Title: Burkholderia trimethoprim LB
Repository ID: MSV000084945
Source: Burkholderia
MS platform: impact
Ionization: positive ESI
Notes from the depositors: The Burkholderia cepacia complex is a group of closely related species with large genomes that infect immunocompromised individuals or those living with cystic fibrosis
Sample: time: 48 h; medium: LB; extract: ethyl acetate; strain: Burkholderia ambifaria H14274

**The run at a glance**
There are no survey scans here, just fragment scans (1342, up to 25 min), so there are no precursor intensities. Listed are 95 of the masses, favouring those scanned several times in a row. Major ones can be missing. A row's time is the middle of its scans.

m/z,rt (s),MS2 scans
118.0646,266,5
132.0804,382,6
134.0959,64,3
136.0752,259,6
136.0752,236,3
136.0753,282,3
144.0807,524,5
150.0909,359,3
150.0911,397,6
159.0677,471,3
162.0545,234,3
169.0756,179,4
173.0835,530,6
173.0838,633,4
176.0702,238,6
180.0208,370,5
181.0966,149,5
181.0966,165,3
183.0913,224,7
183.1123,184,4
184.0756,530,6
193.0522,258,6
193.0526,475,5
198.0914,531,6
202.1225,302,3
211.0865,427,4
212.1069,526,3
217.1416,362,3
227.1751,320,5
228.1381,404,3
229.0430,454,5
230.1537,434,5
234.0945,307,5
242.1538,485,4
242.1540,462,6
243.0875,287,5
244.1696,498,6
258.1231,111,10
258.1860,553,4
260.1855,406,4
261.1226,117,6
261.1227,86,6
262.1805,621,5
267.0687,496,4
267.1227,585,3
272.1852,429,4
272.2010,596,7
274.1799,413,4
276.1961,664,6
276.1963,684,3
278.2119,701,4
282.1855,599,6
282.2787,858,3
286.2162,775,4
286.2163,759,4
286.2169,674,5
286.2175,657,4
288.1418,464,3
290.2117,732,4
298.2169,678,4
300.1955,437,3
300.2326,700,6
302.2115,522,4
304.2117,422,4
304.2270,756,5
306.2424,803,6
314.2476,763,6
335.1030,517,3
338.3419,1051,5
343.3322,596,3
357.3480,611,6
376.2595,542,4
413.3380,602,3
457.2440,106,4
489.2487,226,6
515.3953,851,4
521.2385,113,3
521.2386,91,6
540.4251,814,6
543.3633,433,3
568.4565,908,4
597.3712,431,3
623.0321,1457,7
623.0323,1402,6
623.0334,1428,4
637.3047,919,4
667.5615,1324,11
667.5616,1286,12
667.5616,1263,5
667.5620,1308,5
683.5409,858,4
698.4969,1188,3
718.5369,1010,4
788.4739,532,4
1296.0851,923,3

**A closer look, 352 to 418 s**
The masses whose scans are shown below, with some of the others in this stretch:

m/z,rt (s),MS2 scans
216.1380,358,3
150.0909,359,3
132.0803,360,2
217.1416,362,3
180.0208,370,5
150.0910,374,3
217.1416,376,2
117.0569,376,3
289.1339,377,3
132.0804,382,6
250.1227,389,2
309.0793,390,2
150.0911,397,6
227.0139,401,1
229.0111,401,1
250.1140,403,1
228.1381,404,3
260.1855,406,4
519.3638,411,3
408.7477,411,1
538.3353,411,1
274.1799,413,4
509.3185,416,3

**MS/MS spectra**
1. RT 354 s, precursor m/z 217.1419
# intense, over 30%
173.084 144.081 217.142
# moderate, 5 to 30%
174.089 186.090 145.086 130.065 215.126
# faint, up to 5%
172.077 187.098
[M+H]+ of C14H17NO; best candidate, uncertain: 2-butyl-3-methyl-1H-quinolin-4-one, CCCCc1[nH]c2ccccc2c(=O)c1C. (p = 0.62) Likely class: Quinolines and derivatives. What was isolated is the M+1 isotope of that ion.

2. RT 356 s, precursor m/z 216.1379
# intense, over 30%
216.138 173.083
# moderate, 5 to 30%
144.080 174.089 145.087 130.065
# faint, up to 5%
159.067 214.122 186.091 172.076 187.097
Fragments: 144.080 C10H10N+, 130.065 C9H8N+. [M+H]+ of C14H17NO; best candidate, uncertain: 2-butyl-3-methyl-1H-quinolin-4-one, CCCCc1[nH]c2ccccc2c(=O)c1C. (p = 0.70). Likely class: Quinolines and derivatives.
Candidates for C14H17NO [M+H]+, with the chance of each:
2-butyl-3-methyl-1H-quinolin-4-one, CCCCc1[nH]c2ccccc2c(=O)c1C: 0.70
none of these: 0.30

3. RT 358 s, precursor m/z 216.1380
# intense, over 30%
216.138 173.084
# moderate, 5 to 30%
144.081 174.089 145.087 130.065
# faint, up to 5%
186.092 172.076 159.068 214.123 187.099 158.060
Assigned product ions: 186.092 C12H12NO+, 144.081 C10H10N+, 130.065 C9H8N+. [M+H]+ of C14H17NO; best candidate, uncertain: 2-butyl-3-methyl-1H-quinolin-4-one, CCCCc1[nH]c2ccccc2c(=O)c1C. (p = 0.70). Likely class: Quinolines and derivatives.
Candidates for C14H17NO [M+H]+, with the chance of each:
2-butyl-3-methyl-1H-quinolin-4-one, CCCCc1[nH]c2ccccc2c(=O)c1C: 0.70
none of these: 0.30

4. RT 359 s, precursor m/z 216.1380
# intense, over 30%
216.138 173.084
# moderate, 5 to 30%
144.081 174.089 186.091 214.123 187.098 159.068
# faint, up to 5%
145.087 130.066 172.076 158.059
Fragments: 186.091 C12H12NO+, 172.076 C11H10NO+, 144.081 C10H10N+, 130.066 C9H8N+. [M+H]+ of C14H17NO; best candidate, uncertain: 2-butyl-3-methyl-1H-quinolin-4-one, CCCCc1[nH]c2ccccc2c(=O)c1C. (p = 0.70). Likely class: Quinolines and derivatives.
Candidates for C14H17NO [M+H]+, with the chance of each:
2-butyl-3-methyl-1H-quinolin-4-one, CCCCc1[nH]c2ccccc2c(=O)c1C: 0.70
none of these: 0.30

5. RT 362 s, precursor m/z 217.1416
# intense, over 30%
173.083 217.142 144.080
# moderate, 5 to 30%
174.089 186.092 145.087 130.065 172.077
[M+H]+ of C14H17NO; best candidate, uncertain: 2-butyl-3-methyl-1H-quinolin-4-one, CCCCc1[nH]c2ccccc2c(=O)c1C. (p = 0.63) Likely class: Quinolines and derivatives. What was isolated is the M+1 isotope of that ion.

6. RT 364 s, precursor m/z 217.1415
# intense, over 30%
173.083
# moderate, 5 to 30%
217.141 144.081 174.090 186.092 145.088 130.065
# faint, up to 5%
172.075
Unassigned.

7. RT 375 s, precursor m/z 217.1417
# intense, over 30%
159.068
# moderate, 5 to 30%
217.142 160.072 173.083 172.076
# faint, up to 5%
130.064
Tentative composition C14H18NO+. What was isolated is the M+1 isotope of that ion. (p = 0.57)

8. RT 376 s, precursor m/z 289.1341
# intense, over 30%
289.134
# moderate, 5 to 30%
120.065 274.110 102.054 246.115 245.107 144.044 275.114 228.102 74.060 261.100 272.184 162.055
Assigned product ions: 245.107 C17H13N2+, 144.044 C9H6NO+. C19H17N2O+; most likely C19H16N2O as [M+H]+. No structure assigned.

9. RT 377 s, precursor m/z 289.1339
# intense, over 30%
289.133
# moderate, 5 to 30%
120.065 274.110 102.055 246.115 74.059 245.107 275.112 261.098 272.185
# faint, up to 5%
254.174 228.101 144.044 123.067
Fragment formulas: 245.107 C17H13N2+, 144.044 C9H6NO+, 74.059 C3H8NO+. C19H17N2O+; most likely C19H16N2O as [M+H]+. No structure assigned.

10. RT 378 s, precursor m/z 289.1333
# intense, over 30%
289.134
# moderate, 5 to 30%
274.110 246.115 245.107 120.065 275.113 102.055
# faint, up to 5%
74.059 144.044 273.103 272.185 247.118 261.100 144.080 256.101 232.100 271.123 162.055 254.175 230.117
Fragment formulas: 273.103 C18H13N2O+, 271.123 C19H15N2+, 245.107 C17H13N2+, 144.080 C10H10N+, 144.044 C9H6NO+, 74.059 C3H8NO+. C19H17N2O+; most likely C19H16N2O as [M+H]+. No structure assigned. (p = 0.77)

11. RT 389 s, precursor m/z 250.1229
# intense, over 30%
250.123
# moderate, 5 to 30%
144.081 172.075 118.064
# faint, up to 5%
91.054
Fragments: 172.075 C11H10NO+, 144.081 C10H10N+, 118.064 C8H8N+, 91.054 C7H7+. C17H16NO+; most likely C17H15NO as [M+H]+. No structure assigned. (p = 0.89)

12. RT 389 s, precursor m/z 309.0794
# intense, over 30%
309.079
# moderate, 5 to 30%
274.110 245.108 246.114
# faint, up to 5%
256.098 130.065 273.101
Assigned product ions: 273.101 C18H13N2O+, 245.108 C17H13N2+, 130.065 C9H8N+. C18H14ClN2O+; most likely C18H13ClN2O as [M+H]+. No structure assigned. (p = 0.86).
Candidates for C18H13ClN2O [M+H]+, with the chance of each:
5-chloro-3-[(1-methylindol-3-yl)methylidene]-1H-indol-2-one, Cn1cc(C=C2C(=O)Nc3ccc(Cl)cc32)c2ccccc21: 0.06
Cc1cc(Cl)c2cc(C=C3C(=O)Nc4ccccc43)[nH]c2c1: 0.06
6-chloro-3-[(1-methylindol-3-yl)methylidene]-1H-indol-2-one, Cn1cc(C=C2C(=O)Nc3cc(Cl)ccc32)c2ccccc21: 0.03
none of these: 0.85

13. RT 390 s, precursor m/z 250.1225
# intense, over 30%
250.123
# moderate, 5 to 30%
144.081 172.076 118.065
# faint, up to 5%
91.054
Fragments: 172.076 C11H10NO+, 144.081 C10H10N+, 118.065 C8H8N+, 91.054 C7H7+. C17H16NO+; most likely C17H15NO as [M+H]+. No structure assigned. (p = 0.89)

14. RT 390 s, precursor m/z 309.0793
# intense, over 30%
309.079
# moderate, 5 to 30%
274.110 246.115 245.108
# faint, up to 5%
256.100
C18H14ClN2O+; most likely C18H13ClN2O as [M+H]+. No structure assigned. A better scan would help confirm this. (p = 0.80).
Candidates for C18H13ClN2O [M+H]+, with the chance of each:
5-chloro-3-[(1-methylindol-3-yl)methylidene]-1H-indol-2-one, Cn1cc(C=C2C(=O)Nc3ccc(Cl)cc32)c2ccccc21: 0.06
Cc1cc(Cl)c2cc(C=C3C(=O)Nc4ccccc43)[nH]c2c1: 0.06
6-chloro-3-[(1-methylindol-3-yl)methylidene]-1H-indol-2-one, Cn1cc(C=C2C(=O)Nc3cc(Cl)ccc32)c2ccccc21: 0.03
none of these: 0.85

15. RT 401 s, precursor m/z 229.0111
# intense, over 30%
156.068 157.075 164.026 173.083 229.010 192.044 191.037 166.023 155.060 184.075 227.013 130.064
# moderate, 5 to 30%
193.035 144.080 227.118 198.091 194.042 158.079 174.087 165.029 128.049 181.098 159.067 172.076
Mass differences fit HCl to 193.035.

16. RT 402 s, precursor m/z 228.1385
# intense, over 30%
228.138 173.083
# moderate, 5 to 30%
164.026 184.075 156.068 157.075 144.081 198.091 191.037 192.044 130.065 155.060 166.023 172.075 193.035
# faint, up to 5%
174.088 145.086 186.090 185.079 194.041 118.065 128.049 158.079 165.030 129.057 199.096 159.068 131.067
Mass differences fit C4H8 to 172.075. By mass alone: 144.081 C10H10N+, 130.065 C9H8N+, 128.049 C9H6N+, 118.065 C8H8N+.

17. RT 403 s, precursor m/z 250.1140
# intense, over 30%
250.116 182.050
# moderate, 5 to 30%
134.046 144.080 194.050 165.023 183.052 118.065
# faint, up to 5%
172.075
Unassigned.

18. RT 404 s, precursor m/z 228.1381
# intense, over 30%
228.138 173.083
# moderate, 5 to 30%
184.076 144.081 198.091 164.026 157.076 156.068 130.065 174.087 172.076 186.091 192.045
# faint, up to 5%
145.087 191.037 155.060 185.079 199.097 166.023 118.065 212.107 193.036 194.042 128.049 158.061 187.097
Candidate ion formulas, none certain: C15H18NO+ 0.86. Top candidate: [M+H]+ of C15H17NO. Under C15H18NO+: assigned ions: 184.076 C12H10NO+, 144.081 C10H10N+. Mass differences fit C4H8 to 172.076.

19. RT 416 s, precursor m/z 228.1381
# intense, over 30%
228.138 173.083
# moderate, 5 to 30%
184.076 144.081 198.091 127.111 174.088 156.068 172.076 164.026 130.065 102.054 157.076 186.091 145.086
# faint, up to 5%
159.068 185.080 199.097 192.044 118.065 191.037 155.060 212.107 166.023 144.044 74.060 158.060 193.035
Candidate ion formulas, none certain: C15H18NO+ 0.89. Top candidate: [M+H]+ of C15H17NO. Mass differences fit C4H8 to 172.076. By mass alone: 144.081 C10H10N+, 130.065 C9H8N+, 118.065 C8H8N+.

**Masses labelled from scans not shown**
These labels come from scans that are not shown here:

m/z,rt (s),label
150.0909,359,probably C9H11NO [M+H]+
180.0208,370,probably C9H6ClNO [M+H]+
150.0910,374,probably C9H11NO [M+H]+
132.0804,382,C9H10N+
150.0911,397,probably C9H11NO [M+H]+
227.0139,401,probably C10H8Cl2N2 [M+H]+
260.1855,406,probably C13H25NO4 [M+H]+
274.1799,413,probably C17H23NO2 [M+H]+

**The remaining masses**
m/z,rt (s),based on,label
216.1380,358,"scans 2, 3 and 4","tentatively 2-butyl-3-methyl-1H-quinolin-4-one, C14H17NO [M+H]+"
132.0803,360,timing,probably [M+H-H2O]+ of the molecule that gives 150.0909 (C9H11NO)
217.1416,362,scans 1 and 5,perhaps an isotope peak of C14H18NO+
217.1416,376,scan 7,perhaps an isotope peak of C14H18NO+
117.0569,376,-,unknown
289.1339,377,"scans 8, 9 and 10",probably C19H16N2O [M+H]+
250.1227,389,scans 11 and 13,probably C17H15NO [M+H]+
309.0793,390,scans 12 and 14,probably C18H13ClN2O [M+H]+
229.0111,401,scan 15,unknown
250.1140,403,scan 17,unknown
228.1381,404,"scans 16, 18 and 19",unknown
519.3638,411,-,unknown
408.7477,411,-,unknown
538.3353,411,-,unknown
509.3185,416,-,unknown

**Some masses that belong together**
- At 359 s, 2 masses probably come from one molecule, C9H11NO: 150.0909 [M+H]+ and 132.0803 [M+H-H2O]+.